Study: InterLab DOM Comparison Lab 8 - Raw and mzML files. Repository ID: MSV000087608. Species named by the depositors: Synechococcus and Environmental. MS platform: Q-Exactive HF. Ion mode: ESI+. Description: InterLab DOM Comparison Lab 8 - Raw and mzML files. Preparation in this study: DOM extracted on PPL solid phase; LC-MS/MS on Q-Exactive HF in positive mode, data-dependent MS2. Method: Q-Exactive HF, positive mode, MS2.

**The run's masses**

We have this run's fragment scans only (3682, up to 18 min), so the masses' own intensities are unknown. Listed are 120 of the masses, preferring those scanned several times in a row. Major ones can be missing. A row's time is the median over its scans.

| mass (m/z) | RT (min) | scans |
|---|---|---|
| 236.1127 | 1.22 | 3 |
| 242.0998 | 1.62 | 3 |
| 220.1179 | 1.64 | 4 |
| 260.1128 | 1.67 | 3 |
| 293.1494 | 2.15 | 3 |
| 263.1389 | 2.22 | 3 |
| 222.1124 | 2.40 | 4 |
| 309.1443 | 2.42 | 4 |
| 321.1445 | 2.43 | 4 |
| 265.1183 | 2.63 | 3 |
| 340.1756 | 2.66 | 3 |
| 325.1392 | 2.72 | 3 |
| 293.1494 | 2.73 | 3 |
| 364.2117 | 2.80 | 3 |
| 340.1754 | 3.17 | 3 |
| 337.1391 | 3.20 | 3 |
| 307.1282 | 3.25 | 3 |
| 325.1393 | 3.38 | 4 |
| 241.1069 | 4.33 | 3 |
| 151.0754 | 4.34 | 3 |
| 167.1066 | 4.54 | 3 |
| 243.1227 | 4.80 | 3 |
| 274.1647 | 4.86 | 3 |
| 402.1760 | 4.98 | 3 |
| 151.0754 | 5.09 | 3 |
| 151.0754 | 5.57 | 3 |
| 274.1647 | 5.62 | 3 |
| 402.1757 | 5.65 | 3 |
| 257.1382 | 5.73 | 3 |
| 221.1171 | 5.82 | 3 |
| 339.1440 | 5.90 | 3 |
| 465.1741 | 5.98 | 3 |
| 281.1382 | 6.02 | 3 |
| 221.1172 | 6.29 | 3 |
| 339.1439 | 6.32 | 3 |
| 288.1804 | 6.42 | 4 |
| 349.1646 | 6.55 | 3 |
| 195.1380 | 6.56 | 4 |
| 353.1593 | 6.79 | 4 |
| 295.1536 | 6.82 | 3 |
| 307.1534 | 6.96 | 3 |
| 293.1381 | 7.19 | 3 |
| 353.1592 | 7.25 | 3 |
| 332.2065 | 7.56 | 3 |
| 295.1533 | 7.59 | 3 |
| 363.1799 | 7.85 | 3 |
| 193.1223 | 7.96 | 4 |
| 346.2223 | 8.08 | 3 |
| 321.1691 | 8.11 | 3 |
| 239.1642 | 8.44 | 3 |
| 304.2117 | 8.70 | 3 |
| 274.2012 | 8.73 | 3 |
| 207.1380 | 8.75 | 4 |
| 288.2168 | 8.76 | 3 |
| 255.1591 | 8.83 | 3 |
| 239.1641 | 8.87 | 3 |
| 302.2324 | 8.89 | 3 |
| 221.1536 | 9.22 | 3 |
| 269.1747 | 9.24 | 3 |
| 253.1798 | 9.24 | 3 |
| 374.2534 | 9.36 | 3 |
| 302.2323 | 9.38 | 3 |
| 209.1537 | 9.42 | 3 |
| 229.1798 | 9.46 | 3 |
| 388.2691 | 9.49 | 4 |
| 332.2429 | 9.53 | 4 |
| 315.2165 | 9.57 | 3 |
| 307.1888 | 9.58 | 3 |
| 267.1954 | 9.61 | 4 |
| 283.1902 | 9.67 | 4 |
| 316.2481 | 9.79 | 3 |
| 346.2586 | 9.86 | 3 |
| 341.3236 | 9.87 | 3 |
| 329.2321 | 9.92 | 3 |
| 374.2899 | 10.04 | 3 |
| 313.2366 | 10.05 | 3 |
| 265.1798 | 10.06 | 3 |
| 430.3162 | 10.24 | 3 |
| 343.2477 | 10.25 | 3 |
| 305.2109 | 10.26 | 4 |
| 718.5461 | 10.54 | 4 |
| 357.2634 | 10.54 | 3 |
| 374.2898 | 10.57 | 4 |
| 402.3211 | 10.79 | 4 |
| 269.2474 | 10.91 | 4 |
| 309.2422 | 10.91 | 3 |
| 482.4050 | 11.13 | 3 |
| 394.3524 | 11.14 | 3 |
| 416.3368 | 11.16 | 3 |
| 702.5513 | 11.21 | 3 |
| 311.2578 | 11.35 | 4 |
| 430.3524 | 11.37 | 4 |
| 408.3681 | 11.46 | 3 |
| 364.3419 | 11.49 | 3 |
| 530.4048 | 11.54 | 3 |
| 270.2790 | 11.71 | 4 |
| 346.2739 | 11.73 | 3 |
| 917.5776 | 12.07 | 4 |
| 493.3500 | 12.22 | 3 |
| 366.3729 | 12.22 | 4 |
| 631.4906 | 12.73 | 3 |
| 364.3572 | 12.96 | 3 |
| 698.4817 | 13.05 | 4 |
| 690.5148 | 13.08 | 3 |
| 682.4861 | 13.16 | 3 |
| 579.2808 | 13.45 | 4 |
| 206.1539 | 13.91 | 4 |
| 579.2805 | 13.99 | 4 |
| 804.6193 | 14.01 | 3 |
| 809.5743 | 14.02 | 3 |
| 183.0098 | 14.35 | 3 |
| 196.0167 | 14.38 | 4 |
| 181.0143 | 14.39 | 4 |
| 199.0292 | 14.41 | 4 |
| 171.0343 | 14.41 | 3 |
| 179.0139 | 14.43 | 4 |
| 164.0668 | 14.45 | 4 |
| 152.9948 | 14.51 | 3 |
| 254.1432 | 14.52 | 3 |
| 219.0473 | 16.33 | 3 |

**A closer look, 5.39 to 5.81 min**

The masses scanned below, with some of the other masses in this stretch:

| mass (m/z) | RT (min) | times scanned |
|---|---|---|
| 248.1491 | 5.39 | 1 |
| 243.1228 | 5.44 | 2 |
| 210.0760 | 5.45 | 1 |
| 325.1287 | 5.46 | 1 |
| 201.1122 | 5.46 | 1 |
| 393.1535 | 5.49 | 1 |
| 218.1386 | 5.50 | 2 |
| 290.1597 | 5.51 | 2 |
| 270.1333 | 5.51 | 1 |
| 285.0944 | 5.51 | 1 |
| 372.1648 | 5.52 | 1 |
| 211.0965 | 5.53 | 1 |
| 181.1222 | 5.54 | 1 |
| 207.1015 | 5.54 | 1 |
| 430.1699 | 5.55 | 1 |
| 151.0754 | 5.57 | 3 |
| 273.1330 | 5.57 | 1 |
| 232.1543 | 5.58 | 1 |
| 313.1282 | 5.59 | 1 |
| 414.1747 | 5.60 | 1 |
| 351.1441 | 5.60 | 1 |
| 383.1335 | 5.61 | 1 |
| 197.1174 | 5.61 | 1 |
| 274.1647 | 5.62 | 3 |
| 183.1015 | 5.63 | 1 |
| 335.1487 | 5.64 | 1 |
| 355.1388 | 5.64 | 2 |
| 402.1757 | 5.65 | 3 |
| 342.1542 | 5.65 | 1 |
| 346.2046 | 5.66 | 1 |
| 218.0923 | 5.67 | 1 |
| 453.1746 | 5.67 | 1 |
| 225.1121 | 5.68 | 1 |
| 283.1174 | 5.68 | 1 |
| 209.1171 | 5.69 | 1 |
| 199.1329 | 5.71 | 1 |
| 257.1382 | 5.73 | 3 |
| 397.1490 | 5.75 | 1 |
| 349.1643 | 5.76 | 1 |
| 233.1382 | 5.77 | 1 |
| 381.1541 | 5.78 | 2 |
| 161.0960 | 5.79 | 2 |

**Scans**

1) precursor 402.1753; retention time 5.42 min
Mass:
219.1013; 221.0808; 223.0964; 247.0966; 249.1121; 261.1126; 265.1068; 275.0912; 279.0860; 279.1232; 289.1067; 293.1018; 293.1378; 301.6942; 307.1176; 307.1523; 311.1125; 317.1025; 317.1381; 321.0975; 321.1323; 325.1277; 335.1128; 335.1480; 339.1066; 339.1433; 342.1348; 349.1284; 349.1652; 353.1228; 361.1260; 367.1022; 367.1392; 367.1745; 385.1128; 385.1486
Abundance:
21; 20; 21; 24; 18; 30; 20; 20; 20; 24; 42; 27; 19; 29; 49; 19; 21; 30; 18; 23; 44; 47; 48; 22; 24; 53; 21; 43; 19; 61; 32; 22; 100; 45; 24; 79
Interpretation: Likely formula C18H24O9 ([M+NH4]+, ion C18H28NO9+).
Peak assignments:
- m/z 219.1013 C13H15O3+
- m/z 221.0808 C12H13O4+
- m/z 223.0964 C12H15O4+
- m/z 249.1121 C14H17O4+
- m/z 261.1126 C15H17O4+
- m/z 265.1068 C14H17O5+
- m/z 275.0912 C15H15O5+
- m/z 279.1232 C15H19O5+
- m/z 289.1067 C16H17O5+
- m/z 293.1018 C15H17O6+
- m/z 307.1176 C16H19O6+
- m/z 311.1125 C15H19O7+
- m/z 317.1025 C17H17O6+
- m/z 321.0975 C16H17O7+
- m/z 335.1128 C17H19O7+
- m/z 349.1284 C18H21O7+
- m/z 353.1228 C17H21O8+
- m/z 367.1392 C18H23O8+

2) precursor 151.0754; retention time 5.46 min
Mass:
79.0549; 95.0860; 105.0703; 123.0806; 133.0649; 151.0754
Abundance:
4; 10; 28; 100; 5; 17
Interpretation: Composition C9H11O2+; not identified further.
Peak assignments:
- m/z 79.0549 C6H7+
- m/z 95.0860 C7H11+
- m/z 105.0703 C8H9+
- m/z 123.0806 C8H11O+
- m/z 133.0649 C9H9O+
- m/z 151.0754 C9H11O2+ precursor

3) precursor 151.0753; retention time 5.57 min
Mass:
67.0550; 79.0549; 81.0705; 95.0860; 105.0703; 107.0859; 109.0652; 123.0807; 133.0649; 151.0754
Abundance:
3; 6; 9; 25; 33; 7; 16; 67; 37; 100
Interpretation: Composition C9H11O2+; not identified further.
Peak assignments:
- m/z 67.0550 C5H7+
- m/z 79.0549 C6H7+
- m/z 81.0705 C6H9+
- m/z 95.0860 C7H11+
- m/z 105.0703 C8H9+
- m/z 107.0859 C8H11+
- m/z 109.0652 C7H9O+
- m/z 123.0807 C8H11O+
- m/z 133.0649 C9H9O+
- m/z 151.0754 C9H11O2+ precursor

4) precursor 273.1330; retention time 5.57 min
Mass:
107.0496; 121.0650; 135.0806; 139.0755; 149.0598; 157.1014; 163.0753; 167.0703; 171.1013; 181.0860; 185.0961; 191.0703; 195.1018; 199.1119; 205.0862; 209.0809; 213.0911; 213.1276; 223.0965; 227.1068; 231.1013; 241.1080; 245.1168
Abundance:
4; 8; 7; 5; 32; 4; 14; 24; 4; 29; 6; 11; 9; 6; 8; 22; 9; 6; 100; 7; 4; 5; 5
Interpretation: Likely formula C13H20O6 ([M+H]+, ion C13H21O6+).
Peak assignments:
- m/z 107.0496 C7H7O+
- m/z 121.0650 C8H9O+
- m/z 135.0806 C9H11O+
- m/z 139.0755 C8H11O2+
- m/z 149.0598 C9H9O2+
- m/z 157.1014 C12H13+
- m/z 163.0753 C10H11O2+
- m/z 167.0703 C9H11O3+
- m/z 171.1013 C9H15O3+
- m/z 181.0860 C10H13O3+
- m/z 191.0703 C11H11O3+
- m/z 195.1018 C11H15O3+
- m/z 205.0862 C12H13O3+
- m/z 209.0809 C11H13O4+
- m/z 223.0965 C12H15O4+
- m/z 241.1080 C12H17O5+

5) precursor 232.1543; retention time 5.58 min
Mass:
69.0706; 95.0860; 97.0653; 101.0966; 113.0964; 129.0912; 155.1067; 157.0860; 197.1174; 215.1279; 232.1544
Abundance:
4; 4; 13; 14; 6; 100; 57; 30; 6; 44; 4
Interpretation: Composition C11H22NO4+; not identified further.
Peak assignments:
- m/z 69.0706 C5H9+
- m/z 95.0860 C7H11+
- m/z 97.0653 C6H9O+
- m/z 101.0966 C6H13O+
- m/z 113.0964 C7H13O+
- m/z 129.0912 C7H13O2+
- m/z 155.1067 C9H15O2+
- m/z 157.0860 C8H13O3+
- m/z 197.1174 C11H17O3+
- m/z 215.1279 C11H19O4+
- m/z 232.1544 C11H22NO4+ precursor

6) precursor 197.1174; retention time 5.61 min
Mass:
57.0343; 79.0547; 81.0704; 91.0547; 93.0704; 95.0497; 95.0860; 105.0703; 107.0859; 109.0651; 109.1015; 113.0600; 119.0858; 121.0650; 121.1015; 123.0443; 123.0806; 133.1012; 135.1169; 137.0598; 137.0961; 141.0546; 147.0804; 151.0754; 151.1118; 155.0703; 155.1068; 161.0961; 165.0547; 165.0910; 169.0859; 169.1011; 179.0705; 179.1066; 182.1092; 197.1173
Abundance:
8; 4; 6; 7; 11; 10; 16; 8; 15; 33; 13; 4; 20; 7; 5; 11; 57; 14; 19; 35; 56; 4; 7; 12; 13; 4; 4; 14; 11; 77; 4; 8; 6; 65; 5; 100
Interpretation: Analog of Methyl jasmonate (CCC=CCC1C(=O)CCC1CC(=O)OC); mass difference -28.0313, -C2H4. Formula C11H16O3, [M+H]+. The formula is firmer than the structure.
Peak assignments:
- m/z 57.0343 C3H5O+
- m/z 79.0547 C6H7+
- m/z 81.0704 C6H9+
- m/z 91.0547 C7H7+
- m/z 93.0704 C7H9+
- m/z 95.0497 C6H7O+
- m/z 95.0860 C7H11+
- m/z 105.0703 C8H9+
- m/z 107.0859 C8H11+
- m/z 109.0651 C7H9O+
- m/z 109.1015 C8H13+
- m/z 119.0858 C9H11+
- m/z 121.0650 C8H9O+
- m/z 121.1015 C9H13+
- m/z 123.0443 C7H7O2+
- m/z 123.0806 C8H11O+
- m/z 133.1012 C10H13+
- m/z 137.0598 C8H9O2+
- m/z 137.0961 C9H13O+
- m/z 141.0546 C7H9O3+
- m/z 147.0804 C10H11O+
- m/z 151.0754 C9H11O2+
- m/z 151.1118 C10H15O+
- m/z 161.0961 C11H13O+
- m/z 165.0910 C10H13O2+
- m/z 169.0859 C9H13O3+
- m/z 179.1066 C11H15O2+
- m/z 197.1173 C11H17O3+ precursor

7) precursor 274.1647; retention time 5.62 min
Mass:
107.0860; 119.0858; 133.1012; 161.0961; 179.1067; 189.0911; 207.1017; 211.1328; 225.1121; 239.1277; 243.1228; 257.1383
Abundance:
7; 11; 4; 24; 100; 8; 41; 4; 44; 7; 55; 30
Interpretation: Composition C13H24NO5+; not identified further.
Peak assignments:
- m/z 107.0860 C8H11+
- m/z 119.0858 C9H11+
- m/z 133.1012 C10H13+
- m/z 161.0961 C11H13O+
- m/z 179.1067 C11H15O2+
- m/z 189.0911 C12H13O2+
- m/z 207.1017 C12H15O3+
- m/z 211.1328 C12H19O3+
- m/z 225.1121 C12H17O4+
- m/z 239.1277 C13H19O4+
- m/z 243.1228 C12H19O5+
- m/z 257.1383 C13H21O5+

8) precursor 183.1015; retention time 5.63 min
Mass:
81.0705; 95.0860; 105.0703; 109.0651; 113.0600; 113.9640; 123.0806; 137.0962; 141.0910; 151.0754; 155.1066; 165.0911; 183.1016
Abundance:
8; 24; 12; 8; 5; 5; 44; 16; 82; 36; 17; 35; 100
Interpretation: Composition C10H15O3+; not identified further.
Peak assignments:
- m/z 81.0705 C6H9+
- m/z 95.0860 C7H11+
- m/z 105.0703 C8H9+
- m/z 109.0651 C7H9O+
- m/z 113.0600 C6H9O2+
- m/z 123.0806 C8H11O+
- m/z 137.0962 C9H13O+
- m/z 141.0910 C8H13O2+
- m/z 151.0754 C9H11O2+
- m/z 155.1066 C9H15O2+
- m/z 165.0911 C10H13O2+
- m/z 183.1016 C10H15O3+ precursor

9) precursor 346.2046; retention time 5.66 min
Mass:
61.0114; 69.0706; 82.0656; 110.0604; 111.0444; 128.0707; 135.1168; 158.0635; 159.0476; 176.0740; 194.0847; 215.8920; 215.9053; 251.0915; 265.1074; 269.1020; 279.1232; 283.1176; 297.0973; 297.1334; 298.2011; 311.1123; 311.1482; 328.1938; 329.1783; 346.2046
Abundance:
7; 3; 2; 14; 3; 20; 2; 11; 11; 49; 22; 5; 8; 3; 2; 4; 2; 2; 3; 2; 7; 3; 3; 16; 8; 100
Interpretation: Ion C17H32NO4S+; neutral C17H31NO4S, RDBE 3; structure open.
Peak assignments:
- m/z 61.0114 C2H5S+
- m/z 69.0706 C5H9+
- m/z 82.0656 C5H8N+
- m/z 110.0604 C6H8NO+
- m/z 111.0444 C6H7O2+
- m/z 128.0707 C6H10NO2+
- m/z 135.1168 C10H15+
- m/z 158.0635 C7H12NOS+
- m/z 159.0476 C7H11O2S+
- m/z 176.0740 C7H14NO2S+
- m/z 194.0847 C7H16NO3S+
- m/z 298.2011 C16H28NO4+
- m/z 328.1938 C17H30NO3S+
- m/z 329.1783 C17H29O4S+
- m/z 346.2046 C17H32NO4S+ precursor

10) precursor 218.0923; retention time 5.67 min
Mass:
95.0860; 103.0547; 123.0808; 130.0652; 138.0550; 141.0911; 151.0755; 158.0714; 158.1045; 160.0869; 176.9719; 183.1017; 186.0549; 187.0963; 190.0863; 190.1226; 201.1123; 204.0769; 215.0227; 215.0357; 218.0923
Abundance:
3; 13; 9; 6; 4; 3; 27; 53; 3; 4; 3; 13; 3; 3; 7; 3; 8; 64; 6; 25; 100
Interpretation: Likely formula C11H11N3O2 ([M+H]+, ion C11H12N3O2+).
Peak assignments:
- m/z 103.0547 C8H7+
- m/z 123.0808 C8H11O+
- m/z 130.0652 C9H8N+
- m/z 138.0550 C7H8NO2+
- m/z 151.0755 C9H11O2+
- m/z 158.0714 C9H8N3+
- m/z 160.0869 C9H10N3+
- m/z 204.0769 C10H10N3O2+
- m/z 218.0923 C11H12N3O2+ precursor

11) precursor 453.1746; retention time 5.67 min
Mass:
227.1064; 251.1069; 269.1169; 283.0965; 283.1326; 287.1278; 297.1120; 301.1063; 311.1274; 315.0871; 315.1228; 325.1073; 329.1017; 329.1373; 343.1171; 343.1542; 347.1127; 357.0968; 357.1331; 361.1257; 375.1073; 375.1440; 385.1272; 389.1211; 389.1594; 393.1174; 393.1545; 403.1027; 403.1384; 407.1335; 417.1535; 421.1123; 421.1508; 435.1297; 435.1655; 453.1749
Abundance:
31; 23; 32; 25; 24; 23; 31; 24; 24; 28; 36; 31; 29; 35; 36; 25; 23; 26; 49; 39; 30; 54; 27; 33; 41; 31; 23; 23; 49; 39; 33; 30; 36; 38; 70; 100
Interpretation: Composition C22H29O10+; not identified further. Another ion of the same compound would help confirm this.
Peak assignments:
- m/z 227.1064 C15H15O2+
- m/z 269.1169 C17H17O3+
- m/z 283.1326 C18H19O3+
- m/z 287.1278 C17H19O4+
- m/z 311.1274 C19H19O4+
- m/z 315.1228 C18H19O5+
- m/z 325.1073 C19H17O5+
- m/z 343.1542 C20H23O5+
- m/z 347.1127 C18H19O7+
- m/z 357.0968 C19H17O7+
- m/z 357.1331 C20H21O6+
- m/z 375.1073 C19H19O8+
- m/z 375.1440 C20H23O7+
- m/z 389.1594 C21H25O7+
- m/z 393.1545 C20H25O8+
- m/z 403.1384 C21H23O8+
- m/z 407.1335 C20H23O9+
- m/z 421.1508 C21H25O9+
- m/z 435.1655 C22H27O9+
- m/z 453.1749 C22H29O10+ precursor

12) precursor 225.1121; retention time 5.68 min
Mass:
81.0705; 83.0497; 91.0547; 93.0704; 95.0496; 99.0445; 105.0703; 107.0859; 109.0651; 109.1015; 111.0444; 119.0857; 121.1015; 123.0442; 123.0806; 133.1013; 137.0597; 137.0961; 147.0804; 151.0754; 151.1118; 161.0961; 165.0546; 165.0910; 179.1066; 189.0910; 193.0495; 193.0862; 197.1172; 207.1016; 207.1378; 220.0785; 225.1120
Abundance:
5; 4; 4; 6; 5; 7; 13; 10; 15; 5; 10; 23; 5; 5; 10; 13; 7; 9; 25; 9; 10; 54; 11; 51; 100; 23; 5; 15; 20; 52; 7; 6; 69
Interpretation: Composition C12H17O4+; not identified further.
Peak assignments:
- m/z 81.0705 C6H9+
- m/z 83.0497 C5H7O+
- m/z 91.0547 C7H7+
- m/z 93.0704 C7H9+
- m/z 95.0496 C6H7O+
- m/z 99.0445 C5H7O2+
- m/z 105.0703 C8H9+
- m/z 107.0859 C8H11+
- m/z 109.0651 C7H9O+
- m/z 109.1015 C8H13+
- m/z 111.0444 C6H7O2+
- m/z 119.0857 C9H11+
- m/z 121.1015 C9H13+
- m/z 123.0442 C7H7O2+
- m/z 123.0806 C8H11O+
- m/z 133.1013 C10H13+
- m/z 137.0597 C8H9O2+
- m/z 137.0961 C9H13O+
- m/z 147.0804 C10H11O+
- m/z 151.0754 C9H11O2+
- m/z 151.1118 C10H15O+
- m/z 161.0961 C11H13O+
- m/z 165.0546 C9H9O3+
- m/z 165.0910 C10H13O2+
- m/z 179.1066 C11H15O2+
- m/z 189.0910 C12H13O2+
- m/z 193.0862 C11H13O3+
- m/z 197.1172 C11H17O3+
- m/z 207.1016 C12H15O3+
- m/z 225.1120 C12H17O4+ precursor

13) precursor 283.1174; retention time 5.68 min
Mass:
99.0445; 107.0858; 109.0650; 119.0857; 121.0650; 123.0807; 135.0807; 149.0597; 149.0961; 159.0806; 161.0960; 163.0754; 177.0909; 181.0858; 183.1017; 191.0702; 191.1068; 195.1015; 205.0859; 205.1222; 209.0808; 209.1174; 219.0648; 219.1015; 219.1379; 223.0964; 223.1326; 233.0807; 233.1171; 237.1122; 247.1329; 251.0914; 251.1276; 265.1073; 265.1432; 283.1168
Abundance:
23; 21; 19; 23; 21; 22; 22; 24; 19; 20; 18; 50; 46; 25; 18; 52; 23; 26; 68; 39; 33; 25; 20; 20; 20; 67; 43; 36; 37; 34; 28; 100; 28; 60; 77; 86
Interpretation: Composition C14H19O6+; not identified further.
Peak assignments:
- m/z 99.0445 C5H7O2+
- m/z 107.0858 C8H11+
- m/z 109.0650 C7H9O+
- m/z 119.0857 C9H11+
- m/z 121.0650 C8H9O+
- m/z 123.0807 C8H11O+
- m/z 135.0807 C9H11O+
- m/z 149.0597 C9H9O2+
- m/z 149.0961 C10H13O+
- m/z 159.0806 C11H11O+
- m/z 161.0960 C11H13O+
- m/z 163.0754 C10H11O2+
- m/z 177.0909 C11H13O2+
- m/z 181.0858 C10H13O3+
- m/z 183.1017 C10H15O3+
- m/z 191.0702 C11H11O3+
- m/z 191.1068 C12H15O2+
- m/z 195.1015 C11H15O3+
- m/z 205.0859 C12H13O3+
- m/z 205.1222 C13H17O2+
- m/z 209.0808 C11H13O4+
- m/z 209.1174 C12H17O3+
- m/z 219.0648 C12H11O4+
- m/z 219.1015 C13H15O3+
- m/z 223.0964 C12H15O4+
- m/z 233.0807 C13H13O4+
- m/z 237.1122 C13H17O4+
- m/z 251.0914 C13H15O5+
- m/z 265.1073 C14H17O5+
- m/z 283.1168 C14H19O6+ precursor

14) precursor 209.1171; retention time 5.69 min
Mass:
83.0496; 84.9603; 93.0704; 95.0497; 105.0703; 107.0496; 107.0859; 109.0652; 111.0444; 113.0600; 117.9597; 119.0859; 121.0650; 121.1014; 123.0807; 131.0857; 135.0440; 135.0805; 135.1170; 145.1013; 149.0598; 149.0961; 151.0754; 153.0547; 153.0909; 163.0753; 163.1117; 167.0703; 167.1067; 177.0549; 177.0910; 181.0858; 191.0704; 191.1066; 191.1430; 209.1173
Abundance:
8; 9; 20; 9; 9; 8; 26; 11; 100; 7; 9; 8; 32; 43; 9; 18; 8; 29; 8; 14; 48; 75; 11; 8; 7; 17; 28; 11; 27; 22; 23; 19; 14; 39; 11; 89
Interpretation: Composition C12H17O3+; not identified further.
Peak assignments:
- m/z 83.0496 C5H7O+
- m/z 93.0704 C7H9+
- m/z 95.0497 C6H7O+
- m/z 105.0703 C8H9+
- m/z 107.0496 C7H7O+
- m/z 107.0859 C8H11+
- m/z 109.0652 C7H9O+
- m/z 111.0444 C6H7O2+
- m/z 113.0600 C6H9O2+
- m/z 119.0859 C9H11+
- m/z 121.0650 C8H9O+
- m/z 121.1014 C9H13+
- m/z 123.0807 C8H11O+
- m/z 131.0857 C10H11+
- m/z 135.0440 C8H7O2+
- m/z 135.0805 C9H11O+
- m/z 135.1170 C10H15+
- m/z 145.1013 C11H13+
- m/z 149.0598 C9H9O2+
- m/z 149.0961 C10H13O+
- m/z 151.0754 C9H11O2+
- m/z 153.0547 C8H9O3+
- m/z 153.0909 C9H13O2+
- m/z 163.0753 C10H11O2+
- m/z 163.1117 C11H15O+
- m/z 167.0703 C9H11O3+
- m/z 167.1067 C10H15O2+
- m/z 177.0910 C11H13O2+
- m/z 181.0858 C10H13O3+
- m/z 191.1066 C12H15O2+
- m/z 209.1173 C12H17O3+ precursor

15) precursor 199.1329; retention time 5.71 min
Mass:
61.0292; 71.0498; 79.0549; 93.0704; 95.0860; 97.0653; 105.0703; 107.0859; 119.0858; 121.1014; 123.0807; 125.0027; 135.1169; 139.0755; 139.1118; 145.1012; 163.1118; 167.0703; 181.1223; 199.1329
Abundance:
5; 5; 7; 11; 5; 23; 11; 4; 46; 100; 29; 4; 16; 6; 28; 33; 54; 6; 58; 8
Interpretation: Likely formula C11H18O3 ([M+H]+, ion C11H19O3+).
Peak assignments:
- m/z 61.0292 C2H5O2+
- m/z 71.0498 C4H7O+
- m/z 79.0549 C6H7+
- m/z 93.0704 C7H9+
- m/z 95.0860 C7H11+
- m/z 97.0653 C6H9O+
- m/z 105.0703 C8H9+
- m/z 107.0859 C8H11+
- m/z 119.0858 C9H11+
- m/z 121.1014 C9H13+
- m/z 123.0807 C8H11O+
- m/z 135.1169 C10H15+
- m/z 139.0755 C8H11O2+
- m/z 139.1118 C9H15O+
- m/z 145.1012 C11H13+
- m/z 163.1118 C11H15O+
- m/z 181.1223 C11H17O2+
- m/z 199.1329 C11H19O3+ precursor

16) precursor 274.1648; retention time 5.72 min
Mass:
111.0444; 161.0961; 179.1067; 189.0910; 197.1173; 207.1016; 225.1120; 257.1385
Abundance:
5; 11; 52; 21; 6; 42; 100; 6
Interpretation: Composition C13H24NO5+; not identified further.
Peak assignments:
- m/z 111.0444 C6H7O2+
- m/z 161.0961 C11H13O+
- m/z 179.1067 C11H15O2+
- m/z 189.0910 C12H13O2+
- m/z 197.1173 C11H17O3+
- m/z 207.1016 C12H15O3+
- m/z 225.1120 C12H17O4+
- m/z 257.1385 C13H21O5+

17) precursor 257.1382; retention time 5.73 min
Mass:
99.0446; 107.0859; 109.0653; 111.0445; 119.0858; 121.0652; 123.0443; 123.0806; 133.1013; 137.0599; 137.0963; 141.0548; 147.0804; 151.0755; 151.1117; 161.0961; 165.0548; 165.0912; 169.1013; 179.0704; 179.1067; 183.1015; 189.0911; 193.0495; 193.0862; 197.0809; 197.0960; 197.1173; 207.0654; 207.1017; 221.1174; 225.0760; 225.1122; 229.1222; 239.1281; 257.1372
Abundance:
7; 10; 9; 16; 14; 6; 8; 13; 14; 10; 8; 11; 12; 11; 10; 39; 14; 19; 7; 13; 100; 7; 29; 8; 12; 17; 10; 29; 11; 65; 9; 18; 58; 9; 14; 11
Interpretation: Likely formula C13H20O5 ([M+H]+, ion C13H21O5+).
Peak assignments:
- m/z 99.0446 C5H7O2+
- m/z 107.0859 C8H11+
- m/z 109.0653 C7H9O+
- m/z 111.0445 C6H7O2+
- m/z 119.0858 C9H11+
- m/z 121.0652 C8H9O+
- m/z 123.0443 C7H7O2+
- m/z 123.0806 C8H11O+
- m/z 133.1013 C10H13+
- m/z 137.0599 C8H9O2+
- m/z 137.0963 C9H13O+
- m/z 141.0548 C7H9O3+
- m/z 147.0804 C10H11O+
- m/z 151.0755 C9H11O2+
- m/z 151.1117 C10H15O+
- m/z 161.0961 C11H13O+
- m/z 165.0912 C10H13O2+
- m/z 179.0704 C10H11O3+
- m/z 179.1067 C11H15O2+
- m/z 183.1015 C10H15O3+
- m/z 189.0911 C12H13O2+
- m/z 193.0862 C11H13O3+
- m/z 197.0809 C10H13O4+
- m/z 197.1173 C11H17O3+
- m/z 207.1017 C12H15O3+
- m/z 221.1174 C13H17O3+
- m/z 225.1122 C12H17O4+
- m/z 239.1281 C13H19O4+
- m/z 257.1372 C13H21O5+ precursor

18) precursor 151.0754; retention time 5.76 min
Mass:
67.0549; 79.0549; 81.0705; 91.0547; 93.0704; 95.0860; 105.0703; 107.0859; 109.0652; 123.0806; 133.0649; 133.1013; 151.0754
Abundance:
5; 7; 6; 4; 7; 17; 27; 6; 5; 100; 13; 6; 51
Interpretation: Composition C9H11O2+; not identified further. May be an in-source fragment.
Peak assignments:
- m/z 67.0549 C5H7+
- m/z 79.0549 C6H7+
- m/z 81.0705 C6H9+
- m/z 91.0547 C7H7+
- m/z 93.0704 C7H9+
- m/z 95.0860 C7H11+
- m/z 105.0703 C8H9+
- m/z 107.0859 C8H11+
- m/z 109.0652 C7H9O+
- m/z 123.0806 C8H11O+
- m/z 133.0649 C9H9O+
- m/z 151.0754 C9H11O2+ precursor

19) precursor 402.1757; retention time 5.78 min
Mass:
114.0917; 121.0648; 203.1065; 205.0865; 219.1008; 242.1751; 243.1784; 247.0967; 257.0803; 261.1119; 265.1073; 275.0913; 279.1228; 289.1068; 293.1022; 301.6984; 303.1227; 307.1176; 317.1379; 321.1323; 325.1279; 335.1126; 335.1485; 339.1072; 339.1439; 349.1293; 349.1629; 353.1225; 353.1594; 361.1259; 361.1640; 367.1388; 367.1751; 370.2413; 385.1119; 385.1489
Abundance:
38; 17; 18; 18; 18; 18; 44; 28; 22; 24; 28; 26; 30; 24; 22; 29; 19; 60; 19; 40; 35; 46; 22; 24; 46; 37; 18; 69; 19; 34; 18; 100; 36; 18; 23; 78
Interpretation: Composition C18H28NO9+; not identified further.
Peak assignments:
- m/z 121.0648 C8H9O+
- m/z 203.1065 C13H15O2+
- m/z 205.0865 C12H13O3+
- m/z 242.1751 C13H24NO3+
- m/z 261.1119 C15H17O4+
- m/z 265.1073 C14H17O5+
- m/z 275.0913 C15H15O5+
- m/z 279.1228 C15H19O5+
- m/z 289.1068 C16H17O5+
- m/z 293.1022 C15H17O6+
- m/z 303.1227 C17H19O5+
- m/z 307.1176 C16H19O6+
- m/z 325.1279 C16H21O7+
- m/z 335.1126 C17H19O7+
- m/z 339.1072 C16H19O8+
- m/z 339.1439 C17H23O7+
- m/z 349.1293 C18H21O7+
- m/z 367.1388 C18H23O8+
- m/z 385.1489 C18H25O9+

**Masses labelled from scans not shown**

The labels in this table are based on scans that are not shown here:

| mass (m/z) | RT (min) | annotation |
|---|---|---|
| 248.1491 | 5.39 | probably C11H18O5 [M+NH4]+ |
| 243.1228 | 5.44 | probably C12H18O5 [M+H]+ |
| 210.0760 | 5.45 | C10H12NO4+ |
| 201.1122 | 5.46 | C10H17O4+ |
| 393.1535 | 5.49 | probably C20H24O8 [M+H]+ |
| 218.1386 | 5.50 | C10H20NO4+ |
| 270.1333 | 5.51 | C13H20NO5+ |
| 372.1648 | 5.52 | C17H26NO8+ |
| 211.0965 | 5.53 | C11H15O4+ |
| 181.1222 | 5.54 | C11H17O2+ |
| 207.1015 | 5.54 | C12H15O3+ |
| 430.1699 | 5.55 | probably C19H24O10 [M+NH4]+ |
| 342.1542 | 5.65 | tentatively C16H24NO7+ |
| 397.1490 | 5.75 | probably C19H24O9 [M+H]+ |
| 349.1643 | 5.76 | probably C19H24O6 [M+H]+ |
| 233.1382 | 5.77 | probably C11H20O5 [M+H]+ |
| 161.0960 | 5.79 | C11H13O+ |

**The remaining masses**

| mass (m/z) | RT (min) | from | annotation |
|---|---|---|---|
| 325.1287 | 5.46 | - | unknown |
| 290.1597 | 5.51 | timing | probably [M+NH4]+ of the molecule that gives 273.1330 (C13H20O6) |
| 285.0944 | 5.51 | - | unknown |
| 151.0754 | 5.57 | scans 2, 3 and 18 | C9H11O2+ |
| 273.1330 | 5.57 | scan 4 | probably C13H20O6 [M+H]+ |
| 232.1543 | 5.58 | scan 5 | C11H22NO4+ |
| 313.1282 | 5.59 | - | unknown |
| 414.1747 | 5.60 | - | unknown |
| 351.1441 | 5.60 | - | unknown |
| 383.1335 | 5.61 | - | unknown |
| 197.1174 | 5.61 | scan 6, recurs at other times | probably C11H16O3 [M+H]+ (perhaps background, or a peak's tail) |
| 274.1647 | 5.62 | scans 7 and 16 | C13H24NO5+ |
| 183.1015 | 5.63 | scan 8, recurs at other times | C10H15O3+ (perhaps background, or a peak's tail) |
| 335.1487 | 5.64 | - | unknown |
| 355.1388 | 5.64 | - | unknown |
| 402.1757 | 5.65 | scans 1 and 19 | probably C18H24O9 [M+NH4]+ |
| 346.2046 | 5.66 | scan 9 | C17H32NO4S+ |
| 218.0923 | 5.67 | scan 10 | probably C11H11N3O2 [M+H]+ |
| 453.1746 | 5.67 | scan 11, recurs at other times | probably C22H29O10+ (perhaps background, or a peak's tail) |
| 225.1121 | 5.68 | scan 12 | C12H17O4+ |
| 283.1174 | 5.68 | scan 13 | C14H19O6+ |
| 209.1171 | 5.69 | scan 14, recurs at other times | C12H17O3+ (perhaps background, or a peak's tail) |
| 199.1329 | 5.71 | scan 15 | probably C11H18O3 [M+H]+ |
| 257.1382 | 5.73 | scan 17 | probably C13H20O5 [M+H]+ |
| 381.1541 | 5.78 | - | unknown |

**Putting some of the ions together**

- At 5.57 min, 2 masses probably come from one molecule, C13H20O6: 273.1330 [M+H]+ and 290.1597 [M+NH4]+.